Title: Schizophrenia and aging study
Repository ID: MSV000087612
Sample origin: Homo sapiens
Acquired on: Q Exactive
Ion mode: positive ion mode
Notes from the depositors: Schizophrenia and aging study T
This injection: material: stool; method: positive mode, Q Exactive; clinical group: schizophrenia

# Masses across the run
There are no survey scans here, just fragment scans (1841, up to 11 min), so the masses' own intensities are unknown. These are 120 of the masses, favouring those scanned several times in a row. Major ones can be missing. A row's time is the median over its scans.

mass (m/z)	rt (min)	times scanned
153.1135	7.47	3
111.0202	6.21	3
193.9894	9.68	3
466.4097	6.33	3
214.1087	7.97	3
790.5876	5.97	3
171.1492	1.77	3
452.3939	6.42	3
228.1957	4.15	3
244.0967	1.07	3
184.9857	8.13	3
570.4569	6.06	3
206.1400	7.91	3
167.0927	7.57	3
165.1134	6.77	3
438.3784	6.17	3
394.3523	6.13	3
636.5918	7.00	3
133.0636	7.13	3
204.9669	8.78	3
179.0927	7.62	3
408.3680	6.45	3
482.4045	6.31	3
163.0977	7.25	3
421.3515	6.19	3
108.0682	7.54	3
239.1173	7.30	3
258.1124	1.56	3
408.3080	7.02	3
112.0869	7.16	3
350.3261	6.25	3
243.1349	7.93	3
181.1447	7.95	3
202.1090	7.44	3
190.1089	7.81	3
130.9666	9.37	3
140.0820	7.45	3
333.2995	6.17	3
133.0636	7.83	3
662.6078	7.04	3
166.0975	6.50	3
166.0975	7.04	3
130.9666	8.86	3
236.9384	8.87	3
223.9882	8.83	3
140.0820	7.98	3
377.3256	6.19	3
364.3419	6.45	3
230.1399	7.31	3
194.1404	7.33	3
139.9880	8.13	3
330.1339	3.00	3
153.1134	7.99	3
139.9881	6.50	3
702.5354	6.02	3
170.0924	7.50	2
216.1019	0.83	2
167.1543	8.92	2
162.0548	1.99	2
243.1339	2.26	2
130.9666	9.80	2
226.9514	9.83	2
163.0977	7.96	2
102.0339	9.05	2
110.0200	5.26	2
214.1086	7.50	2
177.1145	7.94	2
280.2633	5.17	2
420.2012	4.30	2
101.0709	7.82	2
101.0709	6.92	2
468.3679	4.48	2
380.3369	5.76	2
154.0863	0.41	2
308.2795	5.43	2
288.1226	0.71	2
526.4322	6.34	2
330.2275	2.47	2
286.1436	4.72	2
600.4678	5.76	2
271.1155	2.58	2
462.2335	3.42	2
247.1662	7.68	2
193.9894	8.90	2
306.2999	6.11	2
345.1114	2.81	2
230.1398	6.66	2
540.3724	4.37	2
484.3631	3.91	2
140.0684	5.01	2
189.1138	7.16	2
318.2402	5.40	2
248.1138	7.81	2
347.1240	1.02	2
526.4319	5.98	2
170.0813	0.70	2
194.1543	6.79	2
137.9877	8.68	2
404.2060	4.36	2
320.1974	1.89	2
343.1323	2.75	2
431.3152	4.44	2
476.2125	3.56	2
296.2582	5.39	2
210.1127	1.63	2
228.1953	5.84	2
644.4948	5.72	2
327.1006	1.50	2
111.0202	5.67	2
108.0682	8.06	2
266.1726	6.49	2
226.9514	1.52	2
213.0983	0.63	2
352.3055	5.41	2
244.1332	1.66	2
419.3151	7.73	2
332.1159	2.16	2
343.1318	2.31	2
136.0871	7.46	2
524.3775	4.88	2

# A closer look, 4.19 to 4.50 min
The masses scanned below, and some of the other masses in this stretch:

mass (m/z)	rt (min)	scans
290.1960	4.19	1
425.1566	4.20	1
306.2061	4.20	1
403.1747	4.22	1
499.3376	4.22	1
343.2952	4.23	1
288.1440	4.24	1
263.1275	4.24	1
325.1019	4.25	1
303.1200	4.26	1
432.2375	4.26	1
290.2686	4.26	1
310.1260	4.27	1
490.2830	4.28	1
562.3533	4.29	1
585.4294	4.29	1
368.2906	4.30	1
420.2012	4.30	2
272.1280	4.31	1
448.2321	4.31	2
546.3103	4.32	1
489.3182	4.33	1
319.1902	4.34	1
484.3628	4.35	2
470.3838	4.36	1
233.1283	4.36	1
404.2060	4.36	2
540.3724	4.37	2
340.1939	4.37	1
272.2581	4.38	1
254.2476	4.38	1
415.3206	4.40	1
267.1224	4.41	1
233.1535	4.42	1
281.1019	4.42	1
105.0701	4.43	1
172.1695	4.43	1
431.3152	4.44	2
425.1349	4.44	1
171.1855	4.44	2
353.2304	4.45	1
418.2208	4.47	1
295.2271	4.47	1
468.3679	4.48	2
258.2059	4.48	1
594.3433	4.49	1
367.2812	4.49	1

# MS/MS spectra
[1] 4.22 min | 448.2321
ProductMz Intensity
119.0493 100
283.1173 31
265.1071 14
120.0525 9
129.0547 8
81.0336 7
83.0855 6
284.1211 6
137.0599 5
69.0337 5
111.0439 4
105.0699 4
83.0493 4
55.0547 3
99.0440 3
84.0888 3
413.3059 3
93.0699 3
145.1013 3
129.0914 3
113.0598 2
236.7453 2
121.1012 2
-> Ion formula probably C24H34NO7+.
Peak formulas, by exact mass: 283.1173: C14H19O6+; 265.1071: C14H17O5+; 137.0599: C8H9O2+; 129.0547: C6H9O3+; 119.0493: C8H7O+; 111.0439: C6H7O2+; 83.0855: C6H11+; 81.0336: C5H5O+; 69.0337: C4H5O+

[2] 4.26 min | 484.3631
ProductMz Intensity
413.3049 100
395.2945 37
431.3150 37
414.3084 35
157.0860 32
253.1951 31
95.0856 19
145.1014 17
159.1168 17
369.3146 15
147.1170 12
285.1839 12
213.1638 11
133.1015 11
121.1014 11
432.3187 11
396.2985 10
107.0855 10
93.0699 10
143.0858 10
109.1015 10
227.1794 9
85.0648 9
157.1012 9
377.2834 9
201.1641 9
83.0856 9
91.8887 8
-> Ion C27H50NO6+, likely [M+NH4]+ of C27H46O6; structure open.
Possible structures for C27H46O6 [M+NH4]+ (probability): CC(CCC(O)C(C)C(=O)O)C1CCC2C3C(O)CC4CC(O)CCC4(C)C3CC(O)C12C (0.09); CC(CCCC(CO)C(=O)O)C1CCC2C3C(O)CC4CC(O)CCC4(C)C3CC(O)C12C (0.08); CC(CCCC(C)C1CCC2C3C(O)CC4CC(O)CC(O)C4(C)C3CC(O)C12C)C(=O)O (0.03); none of these (0.80)
Peak formulas, by exact mass: 431.3150: C27H43O4+ (2 H2O + NH3 lost); 413.3049: C27H41O3+; 395.2945: C27H39O2+; 369.3146: C26H41O+; 253.1951: C19H25+; 227.1794: C17H23+; 213.1638: C16H21+; 201.1641: C15H21+; 159.1168: C12H15+; 157.1012: C12H13+; 157.0860: C8H13O3+; 147.1170: C11H15+; 145.1014: C11H13+; 143.0858: C11H11+; 133.1015: C10H13+; 121.1014: C9H13+; 109.1015: C8H13+; 107.0855: C8H11+; 95.0856: C7H11+; 93.0699: C7H9+; 85.0648: C5H9O+; 83.0856: C6H11+

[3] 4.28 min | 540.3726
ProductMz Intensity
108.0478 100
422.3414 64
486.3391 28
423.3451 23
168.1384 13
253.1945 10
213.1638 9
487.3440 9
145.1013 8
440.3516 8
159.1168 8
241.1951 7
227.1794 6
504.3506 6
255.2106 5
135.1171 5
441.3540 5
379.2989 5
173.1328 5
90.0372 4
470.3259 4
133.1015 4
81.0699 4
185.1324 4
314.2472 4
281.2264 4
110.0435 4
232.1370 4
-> Ion formula probably C30H54NO5S+.
Peak formulas, by exact mass: 504.3506: C30H50NO3S+ (2 H2O lost); 486.3391: C30H48NO2S+ (3 H2O lost); 440.3516: C29H46NO2+; 422.3414: C29H44NO+; 379.2989: C27H39O+; 255.2106: C19H27+; 253.1945: C19H25+; 241.1951: C18H25+; 227.1794: C17H23+; 213.1638: C16H21+; 173.1328: C13H17+; 168.1384: C10H18NO+; 159.1168: C12H15+; 145.1013: C11H13+; 135.1171: C10H15+; 133.1015: C10H13+; 108.0478: C3H10NOS+; 90.0372: C3H8NS+

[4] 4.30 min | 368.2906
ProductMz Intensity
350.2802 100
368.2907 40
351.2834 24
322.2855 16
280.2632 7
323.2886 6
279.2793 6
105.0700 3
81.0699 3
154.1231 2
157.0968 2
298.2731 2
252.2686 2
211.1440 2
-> Ion C20H38N3O3+, likely [M+H]+ of C20H37N3O3; structure open.
Peak formulas, by exact mass: 368.2907: C20H38N3O3+ (precursor); 350.2802: C20H36N3O2+ (H2O lost); 322.2855: C19H36N3O+ (CH2O2 lost); 280.2632: C18H34NO+ (C2H4N2O2 lost); 279.2793: C18H35N2+ (C2H3NO3 lost)

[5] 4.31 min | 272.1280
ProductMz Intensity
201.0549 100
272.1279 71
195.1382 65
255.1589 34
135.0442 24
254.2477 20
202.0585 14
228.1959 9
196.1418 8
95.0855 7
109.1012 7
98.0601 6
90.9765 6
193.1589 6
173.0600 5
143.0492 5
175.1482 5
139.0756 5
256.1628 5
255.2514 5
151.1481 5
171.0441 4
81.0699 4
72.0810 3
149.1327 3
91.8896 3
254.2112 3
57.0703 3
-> Composition C16H18NO3+; not identified further.

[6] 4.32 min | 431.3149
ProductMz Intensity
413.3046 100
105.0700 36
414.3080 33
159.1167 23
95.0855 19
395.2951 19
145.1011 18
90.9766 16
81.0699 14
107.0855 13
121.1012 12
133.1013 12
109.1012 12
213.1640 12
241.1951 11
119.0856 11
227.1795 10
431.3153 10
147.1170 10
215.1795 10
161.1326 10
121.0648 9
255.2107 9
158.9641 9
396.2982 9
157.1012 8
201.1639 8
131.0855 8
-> Ion C27H43O4+, likely [M+H-2H2O]+ of C27H46O6; structure open.
Possible structures (probability): CC(CCCC(C)(O)C(=O)O)C1CCC2C3C(O)CC4CC(O)CCC4(C)C3CC(O)C12C as [M+H-2H2O]+ (0.12); CC(=CCCC(C)C1CCC2C3C(O)CC4CC(O)CCC4(C)C3CC(O)C12C)C(=O)O as [M+H-H2O]+ (0.04); CC(CCC(O)C(C)C(=O)O)C1CCC2C3C(O)CC4CC(O)CCC4(C)C3CC(O)C12C as [M+H-2H2O]+ (0.03); none of these (0.81)
Peak formulas, by exact mass: 431.3153: C27H43O4+ (precursor); 413.3046: C27H41O3+ (H2O lost); 395.2951: C27H39O2+ (2 H2O lost); 255.2107: C19H27+; 241.1951: C18H25+; 227.1795: C17H23+; 215.1795: C16H23+; 213.1640: C16H21+; 201.1639: C15H21+; 161.1326: C12H17+; 159.1167: C12H15+; 157.1012: C12H13+; 147.1170: C11H15+; 145.1011: C11H13+; 133.1013: C10H13+; 131.0855: C10H11+; 121.1012: C9H13+; 121.0648: C8H9O+; 119.0856: C9H11+; 109.1012: C8H13+; 107.0855: C8H11+; 105.0700: C8H9+; 95.0855: C7H11+; 81.0699: C6H9+

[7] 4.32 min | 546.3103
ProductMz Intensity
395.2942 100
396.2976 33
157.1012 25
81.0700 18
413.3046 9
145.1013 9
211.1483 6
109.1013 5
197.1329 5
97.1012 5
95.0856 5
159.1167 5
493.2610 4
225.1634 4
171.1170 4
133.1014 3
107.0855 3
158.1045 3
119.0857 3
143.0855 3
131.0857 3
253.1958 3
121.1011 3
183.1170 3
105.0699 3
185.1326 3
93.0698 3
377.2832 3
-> Ion C27H48NO8S+, likely [M+NH4]+ of C27H44O8S; structure open.

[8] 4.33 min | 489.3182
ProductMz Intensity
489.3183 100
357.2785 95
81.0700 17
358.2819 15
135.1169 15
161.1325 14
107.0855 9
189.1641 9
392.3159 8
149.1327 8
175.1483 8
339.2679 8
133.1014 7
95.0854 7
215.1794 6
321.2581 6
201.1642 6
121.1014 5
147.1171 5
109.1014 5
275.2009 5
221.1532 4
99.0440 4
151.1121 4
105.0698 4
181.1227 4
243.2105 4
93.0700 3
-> Appears at about the same time as scan 2, and the two masses fit one molecule, C27H46O6, as [M+NH4]+ there and [M+Na]+ here. That would make the ion C27H46NaO6+.
Peak formulas, by exact mass: 489.3183: C27H46NaO6+ (precursor); 357.2785: C24H37O2+; 339.2679: C24H35O+; 321.2581: C24H33+; 275.2009: C18H27O2+; 221.1532: C14H21O2+; 215.1794: C16H23+; 201.1642: C15H21+; 189.1641: C14H21+; 175.1483: C13H19+; 161.1325: C12H17+; 151.1121: C10H15O+; 149.1327: C11H17+; 147.1171: C11H15+; 135.1169: C10H15+; 133.1014: C10H13+; 121.1014: C9H13+; 109.1014: C8H13+; 107.0855: C8H11+; 99.0440: C5H7O2+; 95.0854: C7H11+; 81.0700: C6H9+

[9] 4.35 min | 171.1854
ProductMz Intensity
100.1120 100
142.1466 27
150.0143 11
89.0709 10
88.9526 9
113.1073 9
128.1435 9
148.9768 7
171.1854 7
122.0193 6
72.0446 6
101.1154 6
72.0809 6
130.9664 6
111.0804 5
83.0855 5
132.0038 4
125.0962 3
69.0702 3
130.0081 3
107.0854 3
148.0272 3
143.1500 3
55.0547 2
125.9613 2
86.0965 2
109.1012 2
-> Ion C10H23N2+, likely [M+H]+ of C10H22N2; structure open.
Possible structures for C10H22N2 [M+H]+ (probability): N,N,N',N'-tetraethylethene-1,2-diamine, CCN(C=CN(CC)CC)CC (0.17); none of these (0.83)
Peak formulas, by exact mass: 171.1854: C10H23N2+ (precursor); 128.1435: C8H18N+ (C2H5N lost); 113.1073: C6H13N2+ (C4H10 lost); 100.1120: C6H14N+ (C4H9N lost); 83.0855: C6H11+ (C4H12N2 lost); 72.0809: C4H10N+ (C6H13N lost)

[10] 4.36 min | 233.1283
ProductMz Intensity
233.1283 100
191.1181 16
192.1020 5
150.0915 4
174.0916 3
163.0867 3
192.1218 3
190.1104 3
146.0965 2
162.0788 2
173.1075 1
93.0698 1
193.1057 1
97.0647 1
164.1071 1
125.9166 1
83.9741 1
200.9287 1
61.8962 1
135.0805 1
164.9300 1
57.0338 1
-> Composition C13H17N2O2+; not identified further.
Peak formulas, by exact mass: 233.1283: C13H17N2O2+ (precursor); 192.1020: C11H14NO2+ (C2H3N lost); 191.1181: C11H15N2O+ (C2H2O lost); 190.1104: C11H14N2O+•; 174.0916: C11H12NO+ (C2H5NO lost); 173.1075: C11H13N2+ (C2H4O2 lost); 164.1071: C10H14NO+ (C3H3NO lost); 163.0867: C9H11N2O+ (C4H6O lost); 150.0915: C9H12NO+ (C4H5NO lost); 146.0965: C10H12N+ (C3H5NO2 lost); 135.0805: C9H11O+ (C4H6N2O lost); 97.0647: C6H9O+; 93.0698: C7H9+; 57.0338: C3H5O+

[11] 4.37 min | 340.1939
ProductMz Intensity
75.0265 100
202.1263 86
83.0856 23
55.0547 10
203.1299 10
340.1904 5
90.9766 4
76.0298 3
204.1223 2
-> Ion C18H30NO3S+, likely [M+H]+ of C18H29NO3S; structure open.
Peak formulas, by exact mass: 340.1904: C18H30NO3S+ (precursor); 202.1263: C10H20NOS+; 83.0856: C6H11+; 75.0265: C3H7S+; 55.0547: C4H7+

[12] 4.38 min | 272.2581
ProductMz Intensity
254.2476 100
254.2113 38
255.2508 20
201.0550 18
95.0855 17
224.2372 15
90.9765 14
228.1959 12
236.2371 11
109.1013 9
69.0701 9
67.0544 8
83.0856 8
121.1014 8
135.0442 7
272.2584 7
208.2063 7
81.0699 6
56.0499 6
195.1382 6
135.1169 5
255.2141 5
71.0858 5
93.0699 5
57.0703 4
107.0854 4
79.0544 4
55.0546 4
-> Ion C16H34NO2+, likely [M+H]+ of C16H33NO2; structure open.
Peak formulas, by exact mass: 272.2584: C16H34NO2+ (precursor); 254.2476: C16H32NO+ (H2O lost); 236.2371: C16H30N+ (2 H2O lost); 228.1959: C13H26NO2+ (C3H8 lost); 224.2372: C15H30N+ (CH4O2 lost); 208.2063: C14H26N+; 135.1169: C10H15+; 121.1014: C9H13+; 109.1013: C8H13+; 107.0854: C8H11+; 95.0855: C7H11+; 93.0699: C7H9+; 83.0856: C6H11+; 81.0699: C6H9+; 79.0544: C6H7+; 71.0858: C5H11+; 69.0701: C5H9+; 67.0544: C5H7+; 57.0703: C4H9+; 56.0499: C3H6N+; 55.0546: C4H7+

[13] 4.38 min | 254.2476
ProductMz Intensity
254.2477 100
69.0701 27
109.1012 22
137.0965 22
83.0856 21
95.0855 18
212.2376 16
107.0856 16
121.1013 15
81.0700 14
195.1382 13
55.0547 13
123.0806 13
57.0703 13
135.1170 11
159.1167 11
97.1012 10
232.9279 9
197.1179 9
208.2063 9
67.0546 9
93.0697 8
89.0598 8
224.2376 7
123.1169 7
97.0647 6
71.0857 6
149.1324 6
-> Elutes with scan 12, and the two masses fit one molecule, C16H33NO2, as [M+H]+ there and [M+H-H2O]+ here. So this ion is probably C16H32NO+.
Peak formulas, by exact mass: 254.2477: C16H32NO+ (precursor); 224.2376: C15H30N+ (CH2O lost); 212.2376: C14H30N+ (C2H2O lost); 208.2063: C14H26N+ (C2H6O lost); 137.0965: C9H13O+; 135.1170: C10H15+; 123.1169: C9H15+; 123.0806: C8H11O+; 121.1013: C9H13+; 109.1012: C8H13+; 107.0856: C8H11+; 97.1012: C7H13+; 97.0647: C6H9O+; 95.0855: C7H11+; 93.0697: C7H9+; 83.0856: C6H11+; 81.0700: C6H9+; 71.0857: C5H11+; 69.0701: C5H9+; 67.0546: C5H7+; 57.0703: C4H9+; 55.0547: C4H7+

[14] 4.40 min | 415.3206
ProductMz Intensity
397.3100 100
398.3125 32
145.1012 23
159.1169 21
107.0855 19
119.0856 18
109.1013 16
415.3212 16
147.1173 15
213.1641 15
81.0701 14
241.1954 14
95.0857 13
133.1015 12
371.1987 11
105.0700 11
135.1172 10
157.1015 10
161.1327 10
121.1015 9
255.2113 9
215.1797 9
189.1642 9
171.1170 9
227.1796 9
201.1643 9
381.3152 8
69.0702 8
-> [M+H-2H2O]+ of C27H46O5; probably trihydroxycholestanoic acid, CC(CCCC(C)C1CCC2C3C(O)CC4CC(O)CCC4(C)C3CC(O)C12C)C(=O)O or a near isomer.
Possible structures for C27H46O5 [M+H-2H2O]+ (probability): trihydroxycholestanoic acid, CC(CCCC(C)C1CCC2C3C(O)CC4CC(O)CCC4(C)C3CC(O)C12C)C(=O)O (0.10); CC(CCCC(C)C1CC(O)C2C3C(O)CC4CC(O)CCC4(C)C3CCC12C)C(=O)O (0.06); CCC1C(O)C2C(CC(O)C3(C)C(C(C)CC(C)C(=O)O)CCC23)C2(C)CCC(O)CC12 (0.04); none of these (0.80)
Peak formulas, by exact mass: 415.3212: C27H43O3+ (precursor); 397.3100: C27H41O2+ (H2O lost); 255.2113: C19H27+; 241.1954: C18H25+; 227.1796: C17H23+; 215.1797: C16H23+; 213.1641: C16H21+; 201.1643: C15H21+; 189.1642: C14H21+; 171.1170: C13H15+; 161.1327: C12H17+; 159.1169: C12H15+; 157.1015: C12H13+; 147.1173: C11H15+; 145.1012: C11H13+; 135.1172: C10H15+; 133.1015: C10H13+; 121.1015: C9H13+; 119.0856: C9H11+; 109.1013: C8H13+; 107.0855: C8H11+; 105.0700: C8H9+; 95.0857: C7H11+; 81.0701: C6H9+; 69.0702: C5H9+

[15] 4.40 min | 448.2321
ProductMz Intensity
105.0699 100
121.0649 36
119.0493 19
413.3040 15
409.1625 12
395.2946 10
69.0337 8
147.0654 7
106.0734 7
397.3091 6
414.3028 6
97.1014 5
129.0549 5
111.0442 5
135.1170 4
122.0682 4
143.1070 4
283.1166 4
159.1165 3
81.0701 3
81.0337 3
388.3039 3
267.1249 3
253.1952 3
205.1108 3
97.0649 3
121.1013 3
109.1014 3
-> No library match. Formula candidates: C24H34NO7+, score 0.27. Low-mass fragments fit 147.0654 C6H11O4+, 129.0549 C6H9O3+, 121.0649 C8H9O+, 105.0699 C8H9+, 97.1014 C7H13+, 69.0337 C4H5O+.

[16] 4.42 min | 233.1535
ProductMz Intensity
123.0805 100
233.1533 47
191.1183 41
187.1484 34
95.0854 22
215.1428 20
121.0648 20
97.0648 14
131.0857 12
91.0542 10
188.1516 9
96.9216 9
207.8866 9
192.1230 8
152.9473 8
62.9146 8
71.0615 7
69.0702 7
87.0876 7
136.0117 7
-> Composition C15H21O2+; not identified further.
Peak formulas, by exact mass: 233.1533: C15H21O2+ (precursor); 215.1428: C15H19O+ (H2O lost); 187.1484: C14H19+ (CH2O2 lost); 131.0857: C10H11+; 123.0805: C8H11O+; 121.0648: C8H9O+; 97.0648: C6H9O+; 95.0854: C7H11+; 91.0542: C7H7+; 69.0702: C5H9+

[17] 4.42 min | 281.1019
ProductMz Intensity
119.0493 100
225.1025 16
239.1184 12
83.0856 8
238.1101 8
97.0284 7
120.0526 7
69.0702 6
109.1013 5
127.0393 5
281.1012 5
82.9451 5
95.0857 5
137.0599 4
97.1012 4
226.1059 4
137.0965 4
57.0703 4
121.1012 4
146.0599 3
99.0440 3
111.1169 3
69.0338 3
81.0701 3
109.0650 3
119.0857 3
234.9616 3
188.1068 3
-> Ion formula probably C14H17O6+.
Peak formulas, by exact mass: 281.1012: C14H17O6+ (precursor); 137.0599: C8H9O2+; 127.0393: C6H7O3+; 119.0493: C8H7O+; 109.1013: C8H13+; 97.1012: C7H13+; 97.0284: C5H5O2+; 95.0857: C7H11+; 83.0856: C6H11+; 69.0702: C5H9+

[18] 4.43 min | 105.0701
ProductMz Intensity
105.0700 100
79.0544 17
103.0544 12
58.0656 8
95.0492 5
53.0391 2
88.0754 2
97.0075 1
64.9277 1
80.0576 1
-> Composition C8H9+; not identified further.

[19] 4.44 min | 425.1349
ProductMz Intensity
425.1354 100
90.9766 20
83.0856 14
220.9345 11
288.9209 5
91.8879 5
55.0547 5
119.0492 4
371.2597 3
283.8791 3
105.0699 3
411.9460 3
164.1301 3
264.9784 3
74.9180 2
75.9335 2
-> Ion formula probably C22H26KO6+. This ion alone may not settle the call.

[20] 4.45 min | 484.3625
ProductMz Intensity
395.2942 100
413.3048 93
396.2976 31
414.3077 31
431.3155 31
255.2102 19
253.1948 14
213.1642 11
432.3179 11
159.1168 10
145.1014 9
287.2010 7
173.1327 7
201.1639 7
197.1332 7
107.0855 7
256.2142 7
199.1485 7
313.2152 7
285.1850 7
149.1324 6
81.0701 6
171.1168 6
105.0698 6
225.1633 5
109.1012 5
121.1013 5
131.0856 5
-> Ion C27H50NO6+, likely [M+NH4]+ of C27H46O6; structure open.
Possible structures for C27H46O6 [M+NH4]+ (probability): CC(CCC(O)C(C)C(=O)O)C1CCC2C3C(O)CC4CC(O)CCC4(C)C3CC(O)C12C (0.09); CC(CCCC(CO)C(=O)O)C1CCC2C3C(O)CC4CC(O)CCC4(C)C3CC(O)C12C (0.08); CC(CCCC(C)C1CCC2C3C(O)CC4CC(O)CC(O)C4(C)C3CC(O)C12C)C(=O)O (0.03); none of these (0.80)
Peak formulas, by exact mass: 431.3155: C27H43O4+ (2 H2O + NH3 lost); 413.3048: C27H41O3+; 395.2942: C27H39O2+; 255.2102: C19H27+; 253.1948: C19H25+; 225.1633: C17H21+; 213.1642: C16H21+; 201.1639: C15H21+; 199.1485: C15H19+; 197.1332: C15H17+; 173.1327: C13H17+; 171.1168: C13H15+; 159.1168: C12H15+; 149.1324: C11H17+; 145.1014: C11H13+; 131.0856: C10H11+; 121.1013: C9H13+; 109.1012: C8H13+; 107.0855: C8H11+; 105.0698: C8H9+; 81.0701: C6H9+

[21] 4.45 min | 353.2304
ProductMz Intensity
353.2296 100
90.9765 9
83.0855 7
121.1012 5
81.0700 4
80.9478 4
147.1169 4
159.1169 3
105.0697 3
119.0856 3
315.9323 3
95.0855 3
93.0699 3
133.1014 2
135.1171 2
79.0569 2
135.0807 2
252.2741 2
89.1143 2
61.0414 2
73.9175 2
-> Ion formula probably C18H34NaO5+. This scan alone may not settle the call.
Peak formulas, by exact mass: 353.2296: C18H34NaO5+ (precursor); 159.1169: C12H15+; 147.1169: C11H15+; 135.1171: C10H15+; 135.0807: C9H11O+; 133.1014: C10H13+; 121.1012: C9H13+; 119.0856: C9H11+; 105.0697: C8H9+; 95.0855: C7H11+; 93.0699: C7H9+; 83.0855: C6H11+; 81.0700: C6H9+

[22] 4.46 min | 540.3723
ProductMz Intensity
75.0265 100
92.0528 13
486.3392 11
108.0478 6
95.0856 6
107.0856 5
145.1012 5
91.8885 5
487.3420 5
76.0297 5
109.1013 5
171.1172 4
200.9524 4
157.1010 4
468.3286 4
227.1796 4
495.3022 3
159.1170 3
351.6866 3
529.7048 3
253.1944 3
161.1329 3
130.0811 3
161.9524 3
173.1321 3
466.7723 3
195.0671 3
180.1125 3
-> Ion formula probably C30H54NO5S+.
Peak formulas, by exact mass: 486.3392: C30H48NO2S+ (3 H2O lost); 171.1172: C13H15+; 157.1010: C12H13+; 145.1012: C11H13+; 109.1013: C8H13+; 108.0478: C3H10NOS+; 107.0856: C8H11+; 95.0856: C7H11+; 92.0528: C3H10NS+; 75.0265: C3H7S+

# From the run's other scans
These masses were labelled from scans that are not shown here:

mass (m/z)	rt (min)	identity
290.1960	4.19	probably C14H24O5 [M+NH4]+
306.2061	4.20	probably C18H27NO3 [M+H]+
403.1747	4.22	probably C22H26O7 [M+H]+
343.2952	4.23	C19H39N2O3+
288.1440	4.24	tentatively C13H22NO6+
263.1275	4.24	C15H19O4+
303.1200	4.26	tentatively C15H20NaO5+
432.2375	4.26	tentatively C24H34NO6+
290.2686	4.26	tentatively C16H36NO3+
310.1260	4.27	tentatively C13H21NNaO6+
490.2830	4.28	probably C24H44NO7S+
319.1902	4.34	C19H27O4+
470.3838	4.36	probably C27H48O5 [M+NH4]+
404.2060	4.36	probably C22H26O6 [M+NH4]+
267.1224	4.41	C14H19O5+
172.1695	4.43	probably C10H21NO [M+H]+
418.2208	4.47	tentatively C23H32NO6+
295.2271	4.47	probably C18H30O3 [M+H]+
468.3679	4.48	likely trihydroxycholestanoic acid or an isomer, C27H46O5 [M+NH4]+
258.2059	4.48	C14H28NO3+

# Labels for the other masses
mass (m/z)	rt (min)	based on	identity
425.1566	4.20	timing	probably [M+Na]+ of the molecule that gives 403.1747 (C22H26O7)
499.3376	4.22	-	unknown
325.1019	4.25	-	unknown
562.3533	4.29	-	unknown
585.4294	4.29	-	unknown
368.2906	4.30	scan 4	probably C20H37N3O3 [M+H]+
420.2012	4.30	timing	probably [M+NH4]+ of the molecule that gives 403.1747 (C22H26O7)
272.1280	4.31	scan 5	probably C16H18NO3+
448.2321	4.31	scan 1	tentatively C24H34NO7+
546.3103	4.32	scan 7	probably C27H44O8S [M+NH4]+
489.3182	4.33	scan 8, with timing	probably [M+Na]+ of the molecule that gives 484.3628 (C27H46O6)
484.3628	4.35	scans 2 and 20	probably C27H46O6 [M+NH4]+
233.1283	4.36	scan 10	C13H17N2O2+
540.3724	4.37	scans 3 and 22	tentatively C30H54NO5S+
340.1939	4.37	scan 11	probably C18H29NO3S [M+H]+
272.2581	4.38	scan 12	probably C16H33NO2 [M+H]+
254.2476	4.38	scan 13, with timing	probably [M+H-H2O]+ of the molecule that gives 272.2581 (C16H33NO2)
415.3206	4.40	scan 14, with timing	probably [M+H-2H2O]+ of the molecule that gives 468.3679 (likely trihydroxycholestanoic acid or an isomer)
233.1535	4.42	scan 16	C15H21O2+
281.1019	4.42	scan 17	tentatively C14H17O6+
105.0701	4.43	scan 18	probably C8H9+
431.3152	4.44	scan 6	probably C27H46O6 [M+H-2H2O]+
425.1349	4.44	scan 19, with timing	probably [M+K]+ of the molecule that gives 404.2060 (C22H26O6)
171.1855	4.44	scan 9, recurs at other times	probably C10H22N2 [M+H]+ (perhaps background, or a peak's tail)
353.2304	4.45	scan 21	tentatively C18H34NaO5+
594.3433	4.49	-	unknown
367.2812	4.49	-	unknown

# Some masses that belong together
- At 4.22 min, 3 masses probably come from one molecule, C22H26O7: 403.1747 [M+H]+, 425.1566 [M+Na]+ and 420.2012 [M+NH4]+.
- At 4.35 min, 2 masses probably come from one molecule, C27H46O6: 484.3628 [M+NH4]+ and 489.3182 [M+Na]+.
- At 4.36 min, 2 masses probably come from one molecule, C22H26O6: 404.2060 [M+NH4]+ and 425.1349 [M+K]+.
- At 4.38 min, 2 masses probably come from one molecule, C16H33NO2: 272.2581 [M+H]+ and 254.2476 [M+H-H2O]+.
- At 4.48 min, 2 masses probably come from one molecule, likely trihydroxycholestanoic acid or an isomer (C27H46O5): 468.3679 [M+NH4]+ and 415.3206 [M+H-2H2O]+.